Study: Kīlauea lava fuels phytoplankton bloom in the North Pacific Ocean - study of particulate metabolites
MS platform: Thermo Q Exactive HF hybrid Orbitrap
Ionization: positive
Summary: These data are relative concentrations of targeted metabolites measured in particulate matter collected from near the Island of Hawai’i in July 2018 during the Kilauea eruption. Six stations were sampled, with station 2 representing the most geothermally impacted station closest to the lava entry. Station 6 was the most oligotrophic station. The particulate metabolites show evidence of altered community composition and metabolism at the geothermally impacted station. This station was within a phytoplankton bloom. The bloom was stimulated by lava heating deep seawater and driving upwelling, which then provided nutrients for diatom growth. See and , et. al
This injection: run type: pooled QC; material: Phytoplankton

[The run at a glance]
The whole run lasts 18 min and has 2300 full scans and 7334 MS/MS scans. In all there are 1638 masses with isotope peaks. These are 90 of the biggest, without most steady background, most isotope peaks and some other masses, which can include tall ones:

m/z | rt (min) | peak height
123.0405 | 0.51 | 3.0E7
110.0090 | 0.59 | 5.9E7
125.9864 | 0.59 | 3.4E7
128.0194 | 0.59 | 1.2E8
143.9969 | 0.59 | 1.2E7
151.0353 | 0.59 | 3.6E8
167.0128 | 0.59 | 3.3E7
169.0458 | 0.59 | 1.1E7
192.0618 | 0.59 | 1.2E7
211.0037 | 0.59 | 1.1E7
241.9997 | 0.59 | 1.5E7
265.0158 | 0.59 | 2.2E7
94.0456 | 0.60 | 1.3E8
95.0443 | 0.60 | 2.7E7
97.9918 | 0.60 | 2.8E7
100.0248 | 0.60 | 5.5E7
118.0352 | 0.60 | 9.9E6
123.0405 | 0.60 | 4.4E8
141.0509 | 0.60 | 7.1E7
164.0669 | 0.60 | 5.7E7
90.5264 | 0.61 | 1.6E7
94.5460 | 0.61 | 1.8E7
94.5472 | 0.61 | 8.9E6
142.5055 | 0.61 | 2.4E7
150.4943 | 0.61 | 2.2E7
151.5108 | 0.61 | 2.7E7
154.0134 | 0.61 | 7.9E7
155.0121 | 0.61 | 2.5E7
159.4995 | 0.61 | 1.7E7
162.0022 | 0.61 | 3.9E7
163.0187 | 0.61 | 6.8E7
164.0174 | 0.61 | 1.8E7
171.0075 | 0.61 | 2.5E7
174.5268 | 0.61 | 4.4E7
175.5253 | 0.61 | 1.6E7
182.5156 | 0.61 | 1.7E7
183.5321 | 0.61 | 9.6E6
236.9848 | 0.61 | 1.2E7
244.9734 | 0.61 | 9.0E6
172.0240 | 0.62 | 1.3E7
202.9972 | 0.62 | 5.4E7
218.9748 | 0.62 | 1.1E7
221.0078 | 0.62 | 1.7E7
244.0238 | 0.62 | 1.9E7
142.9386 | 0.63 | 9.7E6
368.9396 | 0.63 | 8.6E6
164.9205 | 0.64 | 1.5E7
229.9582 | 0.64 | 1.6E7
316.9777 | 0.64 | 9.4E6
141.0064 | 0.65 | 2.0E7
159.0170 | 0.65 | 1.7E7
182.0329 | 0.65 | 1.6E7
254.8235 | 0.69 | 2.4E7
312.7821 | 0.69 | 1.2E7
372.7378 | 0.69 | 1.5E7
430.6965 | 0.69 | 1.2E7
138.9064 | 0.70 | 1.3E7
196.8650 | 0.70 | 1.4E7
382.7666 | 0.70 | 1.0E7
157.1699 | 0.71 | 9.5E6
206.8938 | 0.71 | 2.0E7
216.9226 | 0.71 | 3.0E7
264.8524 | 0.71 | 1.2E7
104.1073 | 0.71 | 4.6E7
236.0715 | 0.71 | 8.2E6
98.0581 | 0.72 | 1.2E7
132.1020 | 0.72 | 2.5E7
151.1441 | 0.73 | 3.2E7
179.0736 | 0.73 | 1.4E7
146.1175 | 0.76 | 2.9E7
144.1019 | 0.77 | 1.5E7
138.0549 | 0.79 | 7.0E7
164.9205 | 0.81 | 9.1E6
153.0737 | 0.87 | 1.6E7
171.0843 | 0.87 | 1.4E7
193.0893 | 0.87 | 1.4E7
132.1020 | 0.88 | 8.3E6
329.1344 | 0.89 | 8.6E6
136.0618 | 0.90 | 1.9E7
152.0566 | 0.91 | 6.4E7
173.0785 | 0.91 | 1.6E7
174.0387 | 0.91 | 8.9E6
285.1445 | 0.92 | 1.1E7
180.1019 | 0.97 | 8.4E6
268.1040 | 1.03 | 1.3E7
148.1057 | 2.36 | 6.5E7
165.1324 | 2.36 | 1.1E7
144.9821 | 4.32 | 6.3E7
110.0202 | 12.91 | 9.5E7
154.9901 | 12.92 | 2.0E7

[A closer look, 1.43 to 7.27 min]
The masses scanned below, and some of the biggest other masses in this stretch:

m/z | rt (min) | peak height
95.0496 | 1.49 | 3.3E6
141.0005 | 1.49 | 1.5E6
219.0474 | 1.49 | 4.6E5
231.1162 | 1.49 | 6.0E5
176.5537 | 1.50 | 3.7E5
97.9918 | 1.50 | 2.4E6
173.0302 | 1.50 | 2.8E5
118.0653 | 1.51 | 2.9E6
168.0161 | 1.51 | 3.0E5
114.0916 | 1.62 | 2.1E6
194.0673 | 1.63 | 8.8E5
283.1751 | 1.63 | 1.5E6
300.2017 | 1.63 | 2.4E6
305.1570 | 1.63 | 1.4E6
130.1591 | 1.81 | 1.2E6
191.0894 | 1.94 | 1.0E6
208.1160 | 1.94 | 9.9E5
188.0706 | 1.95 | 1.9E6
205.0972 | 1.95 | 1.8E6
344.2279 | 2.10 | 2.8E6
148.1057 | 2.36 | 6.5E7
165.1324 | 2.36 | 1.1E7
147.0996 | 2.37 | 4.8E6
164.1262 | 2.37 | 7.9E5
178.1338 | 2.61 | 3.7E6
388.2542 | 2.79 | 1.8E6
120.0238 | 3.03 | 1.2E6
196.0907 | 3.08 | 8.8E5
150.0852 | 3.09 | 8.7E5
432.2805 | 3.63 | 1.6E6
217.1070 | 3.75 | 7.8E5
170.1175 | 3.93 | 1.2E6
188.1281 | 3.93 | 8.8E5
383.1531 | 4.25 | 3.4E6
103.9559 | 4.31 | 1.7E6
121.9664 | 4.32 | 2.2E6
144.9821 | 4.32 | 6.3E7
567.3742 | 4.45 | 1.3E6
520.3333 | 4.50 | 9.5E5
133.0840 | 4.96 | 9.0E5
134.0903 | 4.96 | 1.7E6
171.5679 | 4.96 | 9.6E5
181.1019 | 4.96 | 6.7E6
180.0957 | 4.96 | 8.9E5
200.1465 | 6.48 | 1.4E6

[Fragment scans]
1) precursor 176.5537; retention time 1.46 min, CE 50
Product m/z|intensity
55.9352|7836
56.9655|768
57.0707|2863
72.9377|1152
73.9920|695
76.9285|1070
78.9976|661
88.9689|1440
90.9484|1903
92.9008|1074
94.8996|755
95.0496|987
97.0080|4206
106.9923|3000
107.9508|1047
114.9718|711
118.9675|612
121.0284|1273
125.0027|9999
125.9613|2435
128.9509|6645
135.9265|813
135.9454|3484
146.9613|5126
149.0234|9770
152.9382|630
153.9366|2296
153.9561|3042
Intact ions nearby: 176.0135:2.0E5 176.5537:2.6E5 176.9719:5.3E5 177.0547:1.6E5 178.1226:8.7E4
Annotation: Reads as inorganic or metal-containing ion. The spectrum may be mixed.

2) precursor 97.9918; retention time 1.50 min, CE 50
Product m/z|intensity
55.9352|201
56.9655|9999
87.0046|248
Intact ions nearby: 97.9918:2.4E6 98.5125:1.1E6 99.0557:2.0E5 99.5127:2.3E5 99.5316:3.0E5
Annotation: Reads as inorganic or metal-containing ion. This scan alone may not settle the call.

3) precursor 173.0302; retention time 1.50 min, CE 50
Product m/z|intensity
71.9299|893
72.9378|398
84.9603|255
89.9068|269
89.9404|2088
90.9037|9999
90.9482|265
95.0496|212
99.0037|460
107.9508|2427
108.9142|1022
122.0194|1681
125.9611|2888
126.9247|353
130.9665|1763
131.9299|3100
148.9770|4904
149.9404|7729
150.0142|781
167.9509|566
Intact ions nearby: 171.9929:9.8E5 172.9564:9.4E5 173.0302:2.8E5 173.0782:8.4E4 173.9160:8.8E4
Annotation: Reads as inorganic or metal-containing ion. The spectrum may be mixed.

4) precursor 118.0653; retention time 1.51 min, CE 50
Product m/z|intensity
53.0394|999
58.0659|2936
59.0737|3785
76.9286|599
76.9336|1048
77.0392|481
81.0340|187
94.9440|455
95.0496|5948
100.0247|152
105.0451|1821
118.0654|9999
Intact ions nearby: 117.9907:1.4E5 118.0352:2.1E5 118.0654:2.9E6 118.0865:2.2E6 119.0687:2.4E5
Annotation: Tentative composition C8H8N+.

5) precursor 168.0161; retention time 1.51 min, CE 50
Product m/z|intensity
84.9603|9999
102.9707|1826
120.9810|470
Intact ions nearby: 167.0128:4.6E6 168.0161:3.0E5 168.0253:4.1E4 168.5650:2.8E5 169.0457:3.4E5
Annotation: Reads as inorganic or metal-containing ion. The spectrum may be mixed.

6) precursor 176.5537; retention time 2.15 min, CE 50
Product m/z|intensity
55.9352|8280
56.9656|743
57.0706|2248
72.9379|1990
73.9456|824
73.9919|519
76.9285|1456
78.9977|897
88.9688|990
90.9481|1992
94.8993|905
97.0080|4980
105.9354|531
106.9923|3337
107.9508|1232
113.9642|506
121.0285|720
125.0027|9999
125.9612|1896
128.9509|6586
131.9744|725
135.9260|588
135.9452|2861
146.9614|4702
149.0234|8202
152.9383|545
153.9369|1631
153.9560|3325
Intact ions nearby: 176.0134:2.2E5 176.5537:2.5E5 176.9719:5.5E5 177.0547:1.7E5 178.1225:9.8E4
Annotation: Reads as inorganic or metal-containing ion. The spectrum may be mixed.

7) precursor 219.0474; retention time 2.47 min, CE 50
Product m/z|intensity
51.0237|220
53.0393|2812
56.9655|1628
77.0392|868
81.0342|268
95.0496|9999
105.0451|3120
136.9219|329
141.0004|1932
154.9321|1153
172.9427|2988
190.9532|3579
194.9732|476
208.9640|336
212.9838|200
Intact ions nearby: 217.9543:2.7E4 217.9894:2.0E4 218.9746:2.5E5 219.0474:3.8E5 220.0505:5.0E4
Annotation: Diphenylsulfone, O=S(=O)(c1ccccc1)c1ccccc1; C12H10O2S, [M+H]+. No standard was run. Class: Benzene and substituted derivatives.
Chance of each structure for C12H10O2S [M+H]+:
  Diphenylsulfone, O=S(=O)(c1ccccc1)c1ccccc1: 0.94
  other: 0.06
Assigned peaks:
  53.0393 = C4H5+
  77.0392 = C6H5+ phenyl
  95.0496 = C6H7O+
  141.0004 = C6H5O2S+ (piece *S(=O)(=O)c1ccccc1)

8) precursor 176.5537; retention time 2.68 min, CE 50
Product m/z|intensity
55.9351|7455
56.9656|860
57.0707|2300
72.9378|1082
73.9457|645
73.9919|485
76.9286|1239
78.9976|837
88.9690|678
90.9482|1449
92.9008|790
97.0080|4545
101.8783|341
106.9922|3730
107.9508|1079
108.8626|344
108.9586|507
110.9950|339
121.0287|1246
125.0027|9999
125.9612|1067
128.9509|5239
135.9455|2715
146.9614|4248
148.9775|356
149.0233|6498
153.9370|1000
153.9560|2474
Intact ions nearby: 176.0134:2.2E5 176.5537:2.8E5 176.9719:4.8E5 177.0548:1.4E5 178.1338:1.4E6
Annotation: Reads as inorganic or metal-containing ion. The spectrum may be mixed.

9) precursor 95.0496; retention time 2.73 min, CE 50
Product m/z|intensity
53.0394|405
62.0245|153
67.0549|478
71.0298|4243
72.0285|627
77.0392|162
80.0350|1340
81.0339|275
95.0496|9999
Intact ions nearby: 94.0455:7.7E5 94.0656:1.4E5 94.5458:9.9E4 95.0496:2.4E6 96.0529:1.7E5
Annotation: Neutral losses: CO to 67.0549.

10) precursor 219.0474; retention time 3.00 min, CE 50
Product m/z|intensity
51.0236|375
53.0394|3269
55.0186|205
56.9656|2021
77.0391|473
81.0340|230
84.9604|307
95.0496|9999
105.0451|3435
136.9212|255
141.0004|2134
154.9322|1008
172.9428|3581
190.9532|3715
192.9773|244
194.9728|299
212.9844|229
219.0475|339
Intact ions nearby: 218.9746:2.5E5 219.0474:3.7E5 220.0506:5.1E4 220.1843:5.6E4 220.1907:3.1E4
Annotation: Diphenylsulfone, O=S(=O)(c1ccccc1)c1ccccc1; C12H10O2S, [M+H]+. No standard was run. Class: Benzene and substituted derivatives.
Chance of each structure for C12H10O2S [M+H]+:
  Diphenylsulfone, O=S(=O)(c1ccccc1)c1ccccc1: 0.94
  other: 0.06
Assigned peaks:
  53.0394 = C4H5+
  77.0391 = C6H5+ phenyl
  95.0496 = C6H7O+
  141.0004 = C6H5O2S+ (piece *S(=O)(=O)c1ccccc1)
  219.0475 = C12H11O2S+ precursor

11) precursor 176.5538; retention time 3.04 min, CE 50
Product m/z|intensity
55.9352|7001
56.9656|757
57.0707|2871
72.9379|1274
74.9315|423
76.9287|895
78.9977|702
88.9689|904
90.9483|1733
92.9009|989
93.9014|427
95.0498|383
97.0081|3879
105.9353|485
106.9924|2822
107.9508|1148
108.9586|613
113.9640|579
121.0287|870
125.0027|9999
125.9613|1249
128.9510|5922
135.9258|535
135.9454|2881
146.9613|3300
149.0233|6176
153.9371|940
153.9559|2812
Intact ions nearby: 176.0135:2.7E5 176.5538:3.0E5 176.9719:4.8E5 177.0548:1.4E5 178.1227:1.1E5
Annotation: Reads as inorganic or metal-containing ion. The spectrum may be mixed.

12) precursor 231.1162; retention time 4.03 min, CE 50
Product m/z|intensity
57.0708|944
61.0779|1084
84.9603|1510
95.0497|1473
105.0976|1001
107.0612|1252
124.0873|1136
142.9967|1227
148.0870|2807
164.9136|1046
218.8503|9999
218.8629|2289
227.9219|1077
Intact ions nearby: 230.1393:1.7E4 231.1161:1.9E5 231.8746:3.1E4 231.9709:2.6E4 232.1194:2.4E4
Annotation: No confident match or formula.

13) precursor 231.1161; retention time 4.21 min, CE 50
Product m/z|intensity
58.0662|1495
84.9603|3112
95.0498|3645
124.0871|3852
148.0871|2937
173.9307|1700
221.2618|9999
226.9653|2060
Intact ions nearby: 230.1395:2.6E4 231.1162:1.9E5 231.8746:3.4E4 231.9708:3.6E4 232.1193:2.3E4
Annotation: Unknown.

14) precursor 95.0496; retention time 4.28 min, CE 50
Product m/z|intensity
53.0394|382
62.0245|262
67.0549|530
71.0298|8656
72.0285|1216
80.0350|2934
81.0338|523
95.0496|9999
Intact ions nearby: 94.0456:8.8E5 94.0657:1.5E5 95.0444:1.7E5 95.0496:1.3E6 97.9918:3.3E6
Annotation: Unknown.

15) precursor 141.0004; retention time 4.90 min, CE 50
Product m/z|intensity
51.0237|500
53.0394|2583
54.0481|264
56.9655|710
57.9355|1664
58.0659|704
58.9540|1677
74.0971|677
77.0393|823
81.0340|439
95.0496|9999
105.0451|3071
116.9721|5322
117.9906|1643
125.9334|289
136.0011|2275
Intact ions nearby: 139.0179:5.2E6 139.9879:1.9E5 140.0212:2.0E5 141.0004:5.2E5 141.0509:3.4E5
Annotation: The ion is C6H5O2S+. May be an in-source fragment. Some main peaks are unassigned, so the spectrum may be mixed. The spectrum may be mixed.

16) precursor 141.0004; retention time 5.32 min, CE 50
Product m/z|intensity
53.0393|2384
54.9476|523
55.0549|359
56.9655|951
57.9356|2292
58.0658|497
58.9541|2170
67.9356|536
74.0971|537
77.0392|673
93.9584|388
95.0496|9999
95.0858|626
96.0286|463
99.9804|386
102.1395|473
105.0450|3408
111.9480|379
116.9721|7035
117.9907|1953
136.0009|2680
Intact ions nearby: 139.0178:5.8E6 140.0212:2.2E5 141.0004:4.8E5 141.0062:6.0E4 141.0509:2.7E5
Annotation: The ion is C6H5O2S+. May be an in-source fragment. Some main peaks are unassigned, so the spectrum may be mixed. The spectrum may be mixed.

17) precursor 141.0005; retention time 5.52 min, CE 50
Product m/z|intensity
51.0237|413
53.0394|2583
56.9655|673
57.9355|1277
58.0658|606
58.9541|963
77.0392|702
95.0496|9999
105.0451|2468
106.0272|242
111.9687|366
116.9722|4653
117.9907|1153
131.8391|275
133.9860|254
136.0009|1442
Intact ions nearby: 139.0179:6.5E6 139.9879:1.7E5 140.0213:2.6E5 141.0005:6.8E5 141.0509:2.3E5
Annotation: The ion is C6H5O2S+. May be an in-source fragment. Some main peaks are unassigned, so the spectrum may be mixed.

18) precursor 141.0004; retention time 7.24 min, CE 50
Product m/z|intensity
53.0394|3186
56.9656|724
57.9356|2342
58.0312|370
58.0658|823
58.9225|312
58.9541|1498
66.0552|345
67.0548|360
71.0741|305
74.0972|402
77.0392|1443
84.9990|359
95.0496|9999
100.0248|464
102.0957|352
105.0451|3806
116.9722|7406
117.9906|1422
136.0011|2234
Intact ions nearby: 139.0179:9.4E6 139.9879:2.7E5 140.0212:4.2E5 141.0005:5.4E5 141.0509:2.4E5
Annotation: The ion is C6H5O2S+. Some main peaks are unassigned, so the spectrum may be mixed.

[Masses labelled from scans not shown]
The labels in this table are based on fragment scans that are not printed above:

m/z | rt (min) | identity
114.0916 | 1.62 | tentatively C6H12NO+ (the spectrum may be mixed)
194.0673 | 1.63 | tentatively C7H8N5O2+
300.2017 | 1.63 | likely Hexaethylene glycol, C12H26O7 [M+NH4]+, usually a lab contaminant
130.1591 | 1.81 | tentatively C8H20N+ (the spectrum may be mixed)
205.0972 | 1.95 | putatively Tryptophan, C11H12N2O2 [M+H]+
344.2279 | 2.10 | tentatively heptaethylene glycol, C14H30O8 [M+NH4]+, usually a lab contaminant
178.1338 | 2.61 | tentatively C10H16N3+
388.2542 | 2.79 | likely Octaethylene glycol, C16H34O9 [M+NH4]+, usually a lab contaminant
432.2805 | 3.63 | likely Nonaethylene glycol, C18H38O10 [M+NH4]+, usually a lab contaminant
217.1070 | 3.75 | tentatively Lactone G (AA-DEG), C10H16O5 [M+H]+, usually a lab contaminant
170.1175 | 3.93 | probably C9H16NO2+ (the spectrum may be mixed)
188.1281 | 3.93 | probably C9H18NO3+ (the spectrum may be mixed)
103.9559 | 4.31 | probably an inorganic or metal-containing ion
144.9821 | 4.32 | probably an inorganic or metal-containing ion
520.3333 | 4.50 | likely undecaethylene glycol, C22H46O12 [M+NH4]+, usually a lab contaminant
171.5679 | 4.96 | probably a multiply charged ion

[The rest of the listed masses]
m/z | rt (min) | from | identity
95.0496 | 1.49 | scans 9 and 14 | unlabelled
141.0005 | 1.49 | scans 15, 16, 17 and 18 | probably C6H5O2S+ (the spectrum may be mixed)
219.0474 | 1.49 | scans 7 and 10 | Diphenylsulfone, C12H10O2S [M+H]+, usually a lab contaminant
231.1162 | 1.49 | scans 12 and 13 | unlabelled
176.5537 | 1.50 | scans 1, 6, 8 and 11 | probably an inorganic or metal-containing ion
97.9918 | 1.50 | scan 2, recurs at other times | probably an inorganic or metal-containing ion (perhaps background, or a peak's tail)
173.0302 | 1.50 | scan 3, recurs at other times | probably an inorganic or metal-containing ion (perhaps background, or a peak's tail)
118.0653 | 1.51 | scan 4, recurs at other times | tentatively C8H8N+ (perhaps background, or a peak's tail)
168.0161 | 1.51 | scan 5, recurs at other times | probably an inorganic or metal-containing ion (perhaps background, or a peak's tail)
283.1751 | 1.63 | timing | probably [M+H]+ of the molecule that gives 300.2017 (likely Hexaethylene glycol), usually a lab contaminant
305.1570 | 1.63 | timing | probably [M+Na]+ of the molecule that gives 300.2017 (likely Hexaethylene glycol), usually a lab contaminant
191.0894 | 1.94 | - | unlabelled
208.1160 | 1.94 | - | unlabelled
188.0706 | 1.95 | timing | probably [M+H-NH3]+ of the molecule that gives 205.0972 (putatively Tryptophan)
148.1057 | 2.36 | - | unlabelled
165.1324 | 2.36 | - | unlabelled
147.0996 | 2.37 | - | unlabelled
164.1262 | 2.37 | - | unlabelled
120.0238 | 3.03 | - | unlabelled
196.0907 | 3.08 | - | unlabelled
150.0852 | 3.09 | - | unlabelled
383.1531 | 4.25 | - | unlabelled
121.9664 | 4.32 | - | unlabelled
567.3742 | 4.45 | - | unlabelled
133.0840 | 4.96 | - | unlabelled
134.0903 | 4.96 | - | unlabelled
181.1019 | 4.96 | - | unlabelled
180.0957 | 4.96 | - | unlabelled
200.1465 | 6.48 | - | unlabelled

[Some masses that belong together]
- At 1.63 min, 3 masses probably come from one molecule, likely Hexaethylene glycol (C12H26O7), usually a lab contaminant: 300.2017 [M+NH4]+, 283.1751 [M+H]+ and 305.1570 [M+Na]+.
- At 1.95 min, 2 masses probably come from one molecule, putatively Tryptophan (C11H12N2O2): 205.0972 [M+H]+ and 188.0706 [M+H-NH3]+.